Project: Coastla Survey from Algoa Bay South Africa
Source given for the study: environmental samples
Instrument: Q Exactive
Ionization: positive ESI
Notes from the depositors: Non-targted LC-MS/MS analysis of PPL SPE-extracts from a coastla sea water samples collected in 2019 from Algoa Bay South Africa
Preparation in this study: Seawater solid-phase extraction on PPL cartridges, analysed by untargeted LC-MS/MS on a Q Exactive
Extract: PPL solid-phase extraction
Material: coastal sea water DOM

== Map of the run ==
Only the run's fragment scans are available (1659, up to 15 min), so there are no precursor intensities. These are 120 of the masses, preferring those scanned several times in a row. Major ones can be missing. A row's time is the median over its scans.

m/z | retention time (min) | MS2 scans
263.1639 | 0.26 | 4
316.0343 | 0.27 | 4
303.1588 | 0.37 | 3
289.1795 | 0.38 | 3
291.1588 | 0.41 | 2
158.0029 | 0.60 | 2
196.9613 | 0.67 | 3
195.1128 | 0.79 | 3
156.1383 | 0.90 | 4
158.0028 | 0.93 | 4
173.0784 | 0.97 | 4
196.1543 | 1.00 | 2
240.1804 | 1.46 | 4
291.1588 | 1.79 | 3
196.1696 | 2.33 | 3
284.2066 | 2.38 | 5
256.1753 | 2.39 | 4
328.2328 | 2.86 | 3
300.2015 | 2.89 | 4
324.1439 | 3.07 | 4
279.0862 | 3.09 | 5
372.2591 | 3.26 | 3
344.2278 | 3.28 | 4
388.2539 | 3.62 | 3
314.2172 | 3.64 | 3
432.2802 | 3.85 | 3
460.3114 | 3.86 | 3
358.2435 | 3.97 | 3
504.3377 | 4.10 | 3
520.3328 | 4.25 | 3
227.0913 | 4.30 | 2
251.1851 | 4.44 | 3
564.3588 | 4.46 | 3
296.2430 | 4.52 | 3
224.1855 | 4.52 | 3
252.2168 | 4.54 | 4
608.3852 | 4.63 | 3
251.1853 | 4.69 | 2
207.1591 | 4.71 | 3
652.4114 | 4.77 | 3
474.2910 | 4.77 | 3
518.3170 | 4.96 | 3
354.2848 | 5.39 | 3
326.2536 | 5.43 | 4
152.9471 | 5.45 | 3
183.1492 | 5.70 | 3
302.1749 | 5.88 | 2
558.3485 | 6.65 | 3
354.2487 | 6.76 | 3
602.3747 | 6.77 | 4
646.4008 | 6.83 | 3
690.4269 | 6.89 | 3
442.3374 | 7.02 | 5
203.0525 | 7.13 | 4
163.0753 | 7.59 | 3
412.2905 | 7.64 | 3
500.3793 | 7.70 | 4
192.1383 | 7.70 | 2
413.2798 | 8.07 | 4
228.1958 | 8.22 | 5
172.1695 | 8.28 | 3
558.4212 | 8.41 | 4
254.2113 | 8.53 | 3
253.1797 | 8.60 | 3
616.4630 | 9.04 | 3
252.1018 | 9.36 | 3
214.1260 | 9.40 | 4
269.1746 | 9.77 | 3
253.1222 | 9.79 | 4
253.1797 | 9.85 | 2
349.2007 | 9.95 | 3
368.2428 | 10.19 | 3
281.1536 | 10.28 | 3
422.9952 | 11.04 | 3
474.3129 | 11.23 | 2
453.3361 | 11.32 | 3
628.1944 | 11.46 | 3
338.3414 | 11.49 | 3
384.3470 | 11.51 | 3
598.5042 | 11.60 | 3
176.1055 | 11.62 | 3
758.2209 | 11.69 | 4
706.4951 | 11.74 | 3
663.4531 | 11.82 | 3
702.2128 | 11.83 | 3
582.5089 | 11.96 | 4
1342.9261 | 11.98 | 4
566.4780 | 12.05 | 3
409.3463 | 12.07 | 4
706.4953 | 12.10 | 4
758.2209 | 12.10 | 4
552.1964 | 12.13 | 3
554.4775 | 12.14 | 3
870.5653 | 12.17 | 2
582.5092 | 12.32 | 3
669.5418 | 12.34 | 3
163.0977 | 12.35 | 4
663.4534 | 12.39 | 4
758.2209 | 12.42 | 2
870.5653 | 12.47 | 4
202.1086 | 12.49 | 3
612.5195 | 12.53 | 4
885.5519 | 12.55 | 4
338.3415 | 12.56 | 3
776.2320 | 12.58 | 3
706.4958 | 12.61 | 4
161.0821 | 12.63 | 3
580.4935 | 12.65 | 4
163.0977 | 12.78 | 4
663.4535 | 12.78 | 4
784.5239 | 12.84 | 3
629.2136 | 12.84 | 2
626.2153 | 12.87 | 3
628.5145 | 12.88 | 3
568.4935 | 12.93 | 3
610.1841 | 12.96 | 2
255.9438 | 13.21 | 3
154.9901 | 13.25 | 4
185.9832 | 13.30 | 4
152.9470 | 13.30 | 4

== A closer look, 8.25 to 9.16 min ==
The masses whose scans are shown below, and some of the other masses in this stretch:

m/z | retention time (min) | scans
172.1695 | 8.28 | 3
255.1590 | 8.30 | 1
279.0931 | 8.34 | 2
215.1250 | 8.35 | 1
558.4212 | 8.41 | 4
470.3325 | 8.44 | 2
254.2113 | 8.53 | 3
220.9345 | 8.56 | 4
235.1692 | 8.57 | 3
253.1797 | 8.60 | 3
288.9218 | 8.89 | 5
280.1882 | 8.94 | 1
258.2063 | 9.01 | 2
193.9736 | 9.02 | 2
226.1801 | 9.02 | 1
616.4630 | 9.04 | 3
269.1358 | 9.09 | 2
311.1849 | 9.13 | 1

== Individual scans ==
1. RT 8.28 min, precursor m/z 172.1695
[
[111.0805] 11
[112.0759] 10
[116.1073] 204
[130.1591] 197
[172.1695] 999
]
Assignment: Ion C10H22NO+, likely [M+H]+ of C10H21NO; structure open. Likely class: Carboxylic acids and derivatives.
Chance of each structure for C10H21NO [M+H]+:
  17% N,N-Dibutylacetamide, CCCCN(CCCC)C(C)=O
  83% none of these
Peaks:
  172.1695: C10H22NO+ (precursor)
  130.1591: C8H20N+ (C2H2O lost)
  116.1073: C6H14NO+ (C4H8 lost)

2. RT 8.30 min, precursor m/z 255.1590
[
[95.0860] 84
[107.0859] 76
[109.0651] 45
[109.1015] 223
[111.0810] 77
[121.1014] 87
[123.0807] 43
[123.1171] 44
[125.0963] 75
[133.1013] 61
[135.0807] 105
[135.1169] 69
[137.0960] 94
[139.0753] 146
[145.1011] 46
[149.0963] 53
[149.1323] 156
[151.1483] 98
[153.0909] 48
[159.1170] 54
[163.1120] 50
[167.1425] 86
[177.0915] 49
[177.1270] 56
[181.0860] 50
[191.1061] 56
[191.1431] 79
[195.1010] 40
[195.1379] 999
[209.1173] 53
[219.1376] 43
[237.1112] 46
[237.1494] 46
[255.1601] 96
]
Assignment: Ion formula C14H23O4+; adduct and structure open.
Peaks:
  255.1601: C14H23O4+ (precursor)
  237.1494: C14H21O3+ (H2O lost)
  219.1376: C14H19O2+ (2 H2O lost)
  209.1173: C12H17O3+ (C2H6O lost)
  195.1379: C12H19O2+ (C2H4O2 lost)
  191.1431: C13H19O+ (CH2O2 + H2O lost)
  181.0860: C10H13O3+ (C4H10O lost)
  177.1270: C12H17O+ (C2H6O3 lost)
  177.0915: C11H13O2+
  167.1425: C11H19O+ (C3H4O3 lost)
  163.1120: C11H15O+ (C3H8O3 lost)
  159.1170: C12H15+
  153.0909: C9H13O2+
  151.1483: C11H19+
  149.1323: C11H17+
  149.0963: C10H13O+
  145.1011: C11H13+
  139.0753: C8H11O2+
  137.0960: C9H13O+
  135.1169: C10H15+
  135.0807: C9H11O+
  133.1013: C10H13+
  125.0963: C8H13O+
  123.1171: C9H15+
  123.0807: C8H11O+
  121.1014: C9H13+
  111.0810: C7H11O+
  109.1015: C8H13+
  109.0651: C7H9O+
  107.0859: C8H11+
  95.0860: C7H11+

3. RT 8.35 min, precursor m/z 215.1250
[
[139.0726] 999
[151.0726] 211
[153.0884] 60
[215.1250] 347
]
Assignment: Tentatively 2-N,4-N-bis(methoxymethyl)-1,3,5-triazine-2,4,6-triamine, COCNc1nc(N)nc(NCOC)n1 or a related isomer (C7H14N6O2, [M+H]+).

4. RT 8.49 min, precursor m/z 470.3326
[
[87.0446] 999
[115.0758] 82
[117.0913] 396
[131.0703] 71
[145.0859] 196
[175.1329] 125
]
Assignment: Ion C22H48NO9+, likely [M+NH4]+ of C22H44O9; structure open.
Peaks:
  175.1329: C9H19O3+
  145.0859: C7H13O3+
  131.0703: C6H11O3+
  117.0913: C6H13O2+
  115.0758: C6H11O2+
  87.0446: C4H7O2+

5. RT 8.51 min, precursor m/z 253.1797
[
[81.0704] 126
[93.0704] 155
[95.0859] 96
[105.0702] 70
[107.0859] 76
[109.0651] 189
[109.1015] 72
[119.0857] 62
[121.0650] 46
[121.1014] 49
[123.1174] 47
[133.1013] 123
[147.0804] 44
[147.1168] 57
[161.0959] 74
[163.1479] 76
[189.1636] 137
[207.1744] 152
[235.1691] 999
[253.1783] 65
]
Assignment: Ion C15H25O3+, likely [M+H]+ of C15H24O3; structure open.
Peaks:
  253.1783: C15H25O3+ (precursor)
  235.1691: C15H23O2+ (H2O lost)
  207.1744: C14H23O+ (CH2O2 lost)
  189.1636: C14H21+ (CH2O2 + H2O lost)
  163.1479: C12H19+ (C3H6O3 lost)
  147.1168: C11H15+
  133.1013: C10H13+
  123.1174: C9H15+
  121.1014: C9H13+
  121.0650: C8H9O+
  119.0857: C9H11+
  109.1015: C8H13+
  109.0651: C7H9O+
  107.0859: C8H11+
  105.0702: C8H9+
  95.0859: C7H11+
  93.0704: C7H9+
  81.0704: C6H9+

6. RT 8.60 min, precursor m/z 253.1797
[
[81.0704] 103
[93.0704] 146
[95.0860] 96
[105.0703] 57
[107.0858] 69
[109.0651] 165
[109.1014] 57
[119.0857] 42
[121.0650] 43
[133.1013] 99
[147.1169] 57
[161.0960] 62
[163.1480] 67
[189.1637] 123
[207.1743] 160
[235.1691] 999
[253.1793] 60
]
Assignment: Ion formula C15H25O3+; adduct and structure open.
Peaks:
  253.1793: C15H25O3+ (precursor)
  235.1691: C15H23O2+ (H2O lost)
  207.1743: C14H23O+ (CH2O2 lost)
  189.1637: C14H21+ (CH2O2 + H2O lost)
  163.1480: C12H19+ (C3H6O3 lost)
  147.1169: C11H15+
  133.1013: C10H13+
  121.0650: C8H9O+
  119.0857: C9H11+
  109.1014: C8H13+
  109.0651: C7H9O+
  107.0858: C8H11+
  105.0703: C8H9+
  95.0860: C7H11+
  93.0704: C7H9+
  81.0704: C6H9+

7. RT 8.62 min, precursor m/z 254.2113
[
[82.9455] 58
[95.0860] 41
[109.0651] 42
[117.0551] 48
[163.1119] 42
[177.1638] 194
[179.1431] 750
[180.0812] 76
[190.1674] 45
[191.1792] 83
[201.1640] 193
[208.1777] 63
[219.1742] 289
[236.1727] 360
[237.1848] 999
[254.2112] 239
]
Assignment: Ion C15H28NO2+, likely [M+NH4]+ of C15H24O2; structure open.
Peaks:
  254.2112: C15H28NO2+ (precursor)
  237.1848: C15H25O2+ (NH3 lost)
  219.1742: C15H23O+ (H2O + NH3 lost)
  201.1640: C15H21+ (2 H2O + NH3 lost)
  191.1792: C14H23+ (CH5NO2 lost)
  179.1431: C12H19O+ (C3H9NO lost)
  177.1638: C13H21+ (C2H7NO2 lost)
  109.0651: C7H9O+
  95.0860: C7H11+

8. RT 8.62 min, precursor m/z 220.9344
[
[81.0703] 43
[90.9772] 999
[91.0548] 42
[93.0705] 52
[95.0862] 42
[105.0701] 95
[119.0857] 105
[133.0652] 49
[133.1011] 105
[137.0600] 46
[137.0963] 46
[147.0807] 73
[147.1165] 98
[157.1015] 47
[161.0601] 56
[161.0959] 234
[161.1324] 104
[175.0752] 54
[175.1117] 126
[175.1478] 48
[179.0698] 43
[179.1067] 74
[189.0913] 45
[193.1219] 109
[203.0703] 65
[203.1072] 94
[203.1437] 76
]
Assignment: No formula scored well. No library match.

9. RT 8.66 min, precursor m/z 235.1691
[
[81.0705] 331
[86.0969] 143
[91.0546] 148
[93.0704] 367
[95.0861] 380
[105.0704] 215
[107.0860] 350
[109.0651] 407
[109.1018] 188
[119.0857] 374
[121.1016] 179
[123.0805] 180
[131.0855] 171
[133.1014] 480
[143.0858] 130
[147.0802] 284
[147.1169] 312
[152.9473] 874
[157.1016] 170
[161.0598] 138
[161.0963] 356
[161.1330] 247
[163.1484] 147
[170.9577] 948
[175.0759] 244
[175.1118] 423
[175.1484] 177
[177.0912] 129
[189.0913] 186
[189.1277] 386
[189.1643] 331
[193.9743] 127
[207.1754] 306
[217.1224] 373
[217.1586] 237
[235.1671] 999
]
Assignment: Elutes with scan 5, and the two masses fit one molecule, C15H24O3, as [M+H]+ there and [M+H-H2O]+ here. From this scan alone: Precursor loses H2O to 217.1586, CO to 207.1754, CH2O2 to 189.1643, C2H6O to 189.1277. Fragments with one fitting formula: 163.1484 C12H19+, 161.1330 C12H17+, 147.1169 C11H15+, 133.1014 C10H13+, 131.0855 C10H11+, 123.0805 C8H11O+, 121.1016 C9H13+, 119.0857 C9H11+, 109.1018 C8H13+, 109.0651 C7H9O+, 107.0860 C8H11+, 105.0704 C8H9+, 95.0861 C7H11+, 93.0704 C7H9+, 91.0546 C7H7+, 86.0969 C5H12N+, 81.0705 C6H9+. No formula scored well. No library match.

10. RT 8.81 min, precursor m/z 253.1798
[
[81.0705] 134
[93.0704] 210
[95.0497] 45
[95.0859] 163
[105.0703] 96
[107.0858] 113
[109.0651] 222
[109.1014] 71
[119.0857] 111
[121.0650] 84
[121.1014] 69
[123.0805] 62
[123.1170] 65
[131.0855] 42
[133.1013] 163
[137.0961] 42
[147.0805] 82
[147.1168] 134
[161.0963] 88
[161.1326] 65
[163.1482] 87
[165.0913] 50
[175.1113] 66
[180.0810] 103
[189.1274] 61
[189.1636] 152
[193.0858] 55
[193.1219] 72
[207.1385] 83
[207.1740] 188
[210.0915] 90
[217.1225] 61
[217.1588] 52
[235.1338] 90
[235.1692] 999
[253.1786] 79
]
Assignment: Ion C15H25O3+, likely [M+H]+ of C15H24O3; structure open.
Chance of each structure for C15H24O3 [M+H]+:
  8% 9-(3,5-dimethylfuran-2-yl)-nonanoic acid, Cc1cc(C)c(CCCCCCCCC(=O)O)o1
  4% 3-Methyl-5-propyl-2-furanheptanoic acid, CCCc1cc(C)c(CCCCCCC(=O)O)o1
  88% none of these
Peaks:
  253.1786: C15H25O3+ (precursor)
  235.1692: C15H23O2+ (H2O lost)
  217.1588: C15H21O+ (2 H2O lost)
  207.1740: C14H23O+ (CH2O2 lost)
  207.1385: C13H19O2+ (C2H6O lost)
  193.1219: C12H17O2+ (C3H8O lost)
  189.1636: C14H21+ (CH2O2 + H2O lost)
  189.1274: C13H17O+
  175.1113: C12H15O+
  165.0913: C10H13O2+ (C5H12O lost)
  163.1482: C12H19+ (C3H6O3 lost)
  161.1326: C12H17+ (C3H8O3 lost)
  147.1168: C11H15+
  137.0961: C9H13O+
  133.1013: C10H13+
  131.0855: C10H11+
  123.1170: C9H15+
  123.0805: C8H11O+
  121.1014: C9H13+
  121.0650: C8H9O+
  119.0857: C9H11+
  109.1014: C8H13+
  109.0651: C7H9O+
  107.0858: C8H11+
  105.0703: C8H9+
  95.0859: C7H11+
  95.0497: C6H7O+
  93.0704: C7H9+
  81.0705: C6H9+

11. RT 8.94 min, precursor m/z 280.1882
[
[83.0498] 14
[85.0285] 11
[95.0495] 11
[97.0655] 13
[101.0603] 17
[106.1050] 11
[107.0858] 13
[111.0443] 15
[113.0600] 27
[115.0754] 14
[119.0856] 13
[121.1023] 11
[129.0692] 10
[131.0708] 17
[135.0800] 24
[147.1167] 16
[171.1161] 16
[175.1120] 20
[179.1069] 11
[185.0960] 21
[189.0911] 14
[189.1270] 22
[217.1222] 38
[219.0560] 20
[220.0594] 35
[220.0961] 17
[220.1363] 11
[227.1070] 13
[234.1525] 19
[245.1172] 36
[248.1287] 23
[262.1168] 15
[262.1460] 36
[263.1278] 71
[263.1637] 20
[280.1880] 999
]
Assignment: Ion formula C14H27NNaO3+; adduct and structure open. This ion alone may not settle the call.

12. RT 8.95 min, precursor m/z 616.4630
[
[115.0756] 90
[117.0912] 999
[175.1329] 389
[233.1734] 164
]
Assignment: [M+NH4]+ of C30H62O11: PPG (10), CC(O)COC(C)COC(C)COC(C)COC(C)COC(C)COC(C)COC(C)COC(C)COC(C)CO, or an isomer much like it. Likely class: Organooxygen compounds.
Chance of each structure for C30H62O11 [M+NH4]+:
  47% PPG (10), CC(O)COC(C)COC(C)COC(C)COC(C)COC(C)COC(C)COC(C)COC(C)COC(C)CO
  10% CC(O)COC(C)COC(C)COC(C)COC(C)COCC(C)OCC(C)OCC(C)OCC(C)OCC(C)O
  43% none of these
Peaks:
  175.1329: C9H19O3+
  117.0912: C6H13O2+
  115.0756: C6H11O2+

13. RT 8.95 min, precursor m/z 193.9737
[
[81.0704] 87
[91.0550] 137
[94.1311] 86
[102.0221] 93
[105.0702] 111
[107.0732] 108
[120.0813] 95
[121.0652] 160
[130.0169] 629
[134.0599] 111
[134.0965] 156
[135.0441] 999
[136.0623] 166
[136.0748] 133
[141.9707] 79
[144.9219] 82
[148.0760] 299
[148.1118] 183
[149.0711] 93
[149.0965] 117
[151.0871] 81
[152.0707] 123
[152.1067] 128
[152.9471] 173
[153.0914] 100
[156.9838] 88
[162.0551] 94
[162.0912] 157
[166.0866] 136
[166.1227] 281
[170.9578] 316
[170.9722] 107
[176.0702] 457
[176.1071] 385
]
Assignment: No formula scored well. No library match.

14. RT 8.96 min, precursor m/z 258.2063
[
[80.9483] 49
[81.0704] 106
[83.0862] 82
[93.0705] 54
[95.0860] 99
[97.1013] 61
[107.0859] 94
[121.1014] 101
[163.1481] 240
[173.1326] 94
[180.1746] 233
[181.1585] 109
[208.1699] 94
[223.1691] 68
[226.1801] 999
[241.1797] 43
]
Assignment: Ion formula C14H28NO3+; adduct and structure open. Likely class: Fatty Acyls.
Peaks:
  241.1797: C14H25O3+ (NH3 lost)
  226.1801: C13H24NO2+ (CH4O lost)
  223.1691: C14H23O2+ (H2O + NH3 lost)
  208.1699: C13H22NO+
  181.1585: C12H21O+ (C2H7NO2 lost)
  180.1746: C12H22N+ (C2H6O3 lost)
  173.1326: C13H17+
  163.1481: C12H19+
  121.1014: C9H13+
  107.0859: C8H11+
  97.1013: C7H13+
  95.0860: C7H11+
  93.0705: C7H9+
  83.0862: C6H11+
  81.0704: C6H9+

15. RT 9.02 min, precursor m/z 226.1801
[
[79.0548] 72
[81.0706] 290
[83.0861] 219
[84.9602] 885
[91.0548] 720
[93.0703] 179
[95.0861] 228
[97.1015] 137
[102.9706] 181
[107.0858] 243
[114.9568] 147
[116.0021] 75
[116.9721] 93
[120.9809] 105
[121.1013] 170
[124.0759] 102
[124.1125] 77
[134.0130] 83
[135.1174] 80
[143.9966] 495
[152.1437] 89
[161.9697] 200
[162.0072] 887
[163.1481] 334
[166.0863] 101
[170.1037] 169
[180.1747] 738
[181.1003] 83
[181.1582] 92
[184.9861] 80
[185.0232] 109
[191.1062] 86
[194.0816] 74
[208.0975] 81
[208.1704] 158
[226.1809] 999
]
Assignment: Tentative composition C13H24NO2+.
Peaks:
  226.1809: C13H24NO2+ (precursor)
  208.1704: C13H22NO+ (H2O lost)
  181.1582: C12H21O+ (CH3NO lost)
  180.1747: C12H22N+ (CH2O2 lost)
  163.1481: C12H19+ (CH5NO2 lost)
  152.1437: C10H18N+ (C3H6O2 lost)
  135.1174: C10H15+ (C3H9NO2 lost)
  124.1125: C8H14N+
  124.0759: C7H10NO+
  121.1013: C9H13+
  107.0858: C8H11+
  97.1015: C7H13+
  95.0861: C7H11+
  93.0703: C7H9+
  91.0548: C7H7+
  83.0861: C6H11+
  81.0706: C6H9+
  79.0548: C6H7+

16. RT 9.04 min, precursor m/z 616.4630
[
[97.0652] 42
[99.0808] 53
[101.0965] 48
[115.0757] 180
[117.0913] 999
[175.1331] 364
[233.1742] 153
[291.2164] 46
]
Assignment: [M+NH4]+ of C30H62O11: PPG (10), CC(O)COC(C)COC(C)COC(C)COC(C)COC(C)COC(C)COC(C)COC(C)COC(C)CO, or an isomer much like it. Likely class: Organooxygen compounds.
Chance of each structure for C30H62O11 [M+NH4]+:
  48% PPG (10), CC(O)COC(C)COC(C)COC(C)COC(C)COC(C)COC(C)COC(C)COC(C)COC(C)CO
  10% CC(O)COC(C)COC(C)COC(C)COC(C)COCC(C)OCC(C)OCC(C)OCC(C)OCC(C)O
  42% none of these
Peaks:
  291.2164: C15H31O5+
  175.1331: C9H19O3+
  117.0913: C6H13O2+
  115.0757: C6H11O2+
  101.0965: C6H13O+
  99.0808: C6H11O+
  97.0652: C6H9O+

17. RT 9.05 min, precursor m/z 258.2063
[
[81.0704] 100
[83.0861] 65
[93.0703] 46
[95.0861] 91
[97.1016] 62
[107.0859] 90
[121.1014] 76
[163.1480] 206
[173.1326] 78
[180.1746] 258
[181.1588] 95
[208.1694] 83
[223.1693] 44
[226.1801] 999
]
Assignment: Ion formula C14H28NO3+; adduct and structure open. Likely class: Fatty Acyls.
Peaks:
  226.1801: C13H24NO2+ (CH4O lost)
  223.1693: C14H23O2+ (H2O + NH3 lost)
  208.1694: C13H22NO+
  181.1588: C12H21O+ (C2H7NO2 lost)
  180.1746: C12H22N+ (C2H6O3 lost)
  173.1326: C13H17+
  163.1480: C12H19+
  121.1014: C9H13+
  107.0859: C8H11+
  97.1016: C7H13+
  95.0861: C7H11+
  93.0703: C7H9+
  83.0861: C6H11+
  81.0704: C6H9+

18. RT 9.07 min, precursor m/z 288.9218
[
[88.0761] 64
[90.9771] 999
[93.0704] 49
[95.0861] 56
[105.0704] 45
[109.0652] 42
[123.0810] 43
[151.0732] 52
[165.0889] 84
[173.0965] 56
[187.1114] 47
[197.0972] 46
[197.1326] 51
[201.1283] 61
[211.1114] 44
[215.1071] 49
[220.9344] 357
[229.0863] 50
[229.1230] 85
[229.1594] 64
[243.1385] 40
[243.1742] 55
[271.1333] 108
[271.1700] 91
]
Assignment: Fragments with one fitting formula: 88.0761 C4H10NO+. No formula scored well. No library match.

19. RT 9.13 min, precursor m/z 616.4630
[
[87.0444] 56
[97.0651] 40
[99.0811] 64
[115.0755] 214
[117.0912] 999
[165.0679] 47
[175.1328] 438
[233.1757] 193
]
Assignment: [M+NH4]+ of C30H62O11: PPG (10), CC(O)COC(C)COC(C)COC(C)COC(C)COC(C)COC(C)COC(C)COC(C)COC(C)CO, or an isomer much like it. Likely class: Organooxygen compounds.
Chance of each structure for C30H62O11 [M+NH4]+:
  47% PPG (10), CC(O)COC(C)COC(C)COC(C)COC(C)COC(C)COC(C)COC(C)COC(C)COC(C)CO
  10% CC(O)COC(C)COC(C)COC(C)COC(C)COCC(C)OCC(C)OCC(C)OCC(C)OCC(C)O
  43% none of these
Peaks:
  233.1757: C12H25O4+
  175.1328: C9H19O3+
  117.0912: C6H13O2+
  115.0755: C6H11O2+
  99.0811: C6H11O+
  97.0651: C6H9O+
  87.0444: C4H7O2+

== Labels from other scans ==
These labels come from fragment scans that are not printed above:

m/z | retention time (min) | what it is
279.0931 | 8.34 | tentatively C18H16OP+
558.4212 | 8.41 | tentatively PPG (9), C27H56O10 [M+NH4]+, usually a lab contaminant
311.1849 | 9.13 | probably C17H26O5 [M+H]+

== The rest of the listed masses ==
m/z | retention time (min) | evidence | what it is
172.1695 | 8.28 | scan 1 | probably C10H21NO [M+H]+
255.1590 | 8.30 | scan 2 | C14H23O4+
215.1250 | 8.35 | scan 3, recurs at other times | tentatively 2-N,4-N-bis(methoxymethyl)-1,3,5-triazine-2,4,6-triamine or an isomer, C7H14N6O2 [M+H]+, usually a lab contaminant (perhaps background, or a peak's tail)
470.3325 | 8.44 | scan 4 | probably C22H44O9 [M+NH4]+
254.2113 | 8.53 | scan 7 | probably C15H24O2 [M+NH4]+
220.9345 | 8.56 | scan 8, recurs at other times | unassigned (perhaps background, or a peak's tail)
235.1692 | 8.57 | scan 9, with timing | probably [M+H-H2O]+ of the molecule that gives 253.1797 (C15H24O3)
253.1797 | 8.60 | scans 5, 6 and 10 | probably C15H24O3 [M+H]+
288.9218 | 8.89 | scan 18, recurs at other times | unassigned (perhaps background, or a peak's tail)
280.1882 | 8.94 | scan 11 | probably C14H27NNaO3+
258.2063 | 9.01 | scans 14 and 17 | C14H28NO3+
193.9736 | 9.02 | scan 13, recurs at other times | unassigned (perhaps background, or a peak's tail)
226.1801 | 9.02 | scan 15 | tentatively C13H24NO2+
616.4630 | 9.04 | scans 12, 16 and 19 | PPG (10) or an isomer, C30H62O11 [M+NH4]+, usually a lab contaminant
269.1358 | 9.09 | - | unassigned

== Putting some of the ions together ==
- At 8.60 min, 2 masses probably come from one molecule, C15H24O3: 253.1797 [M+H]+ and 235.1692 [M+H-H2O]+.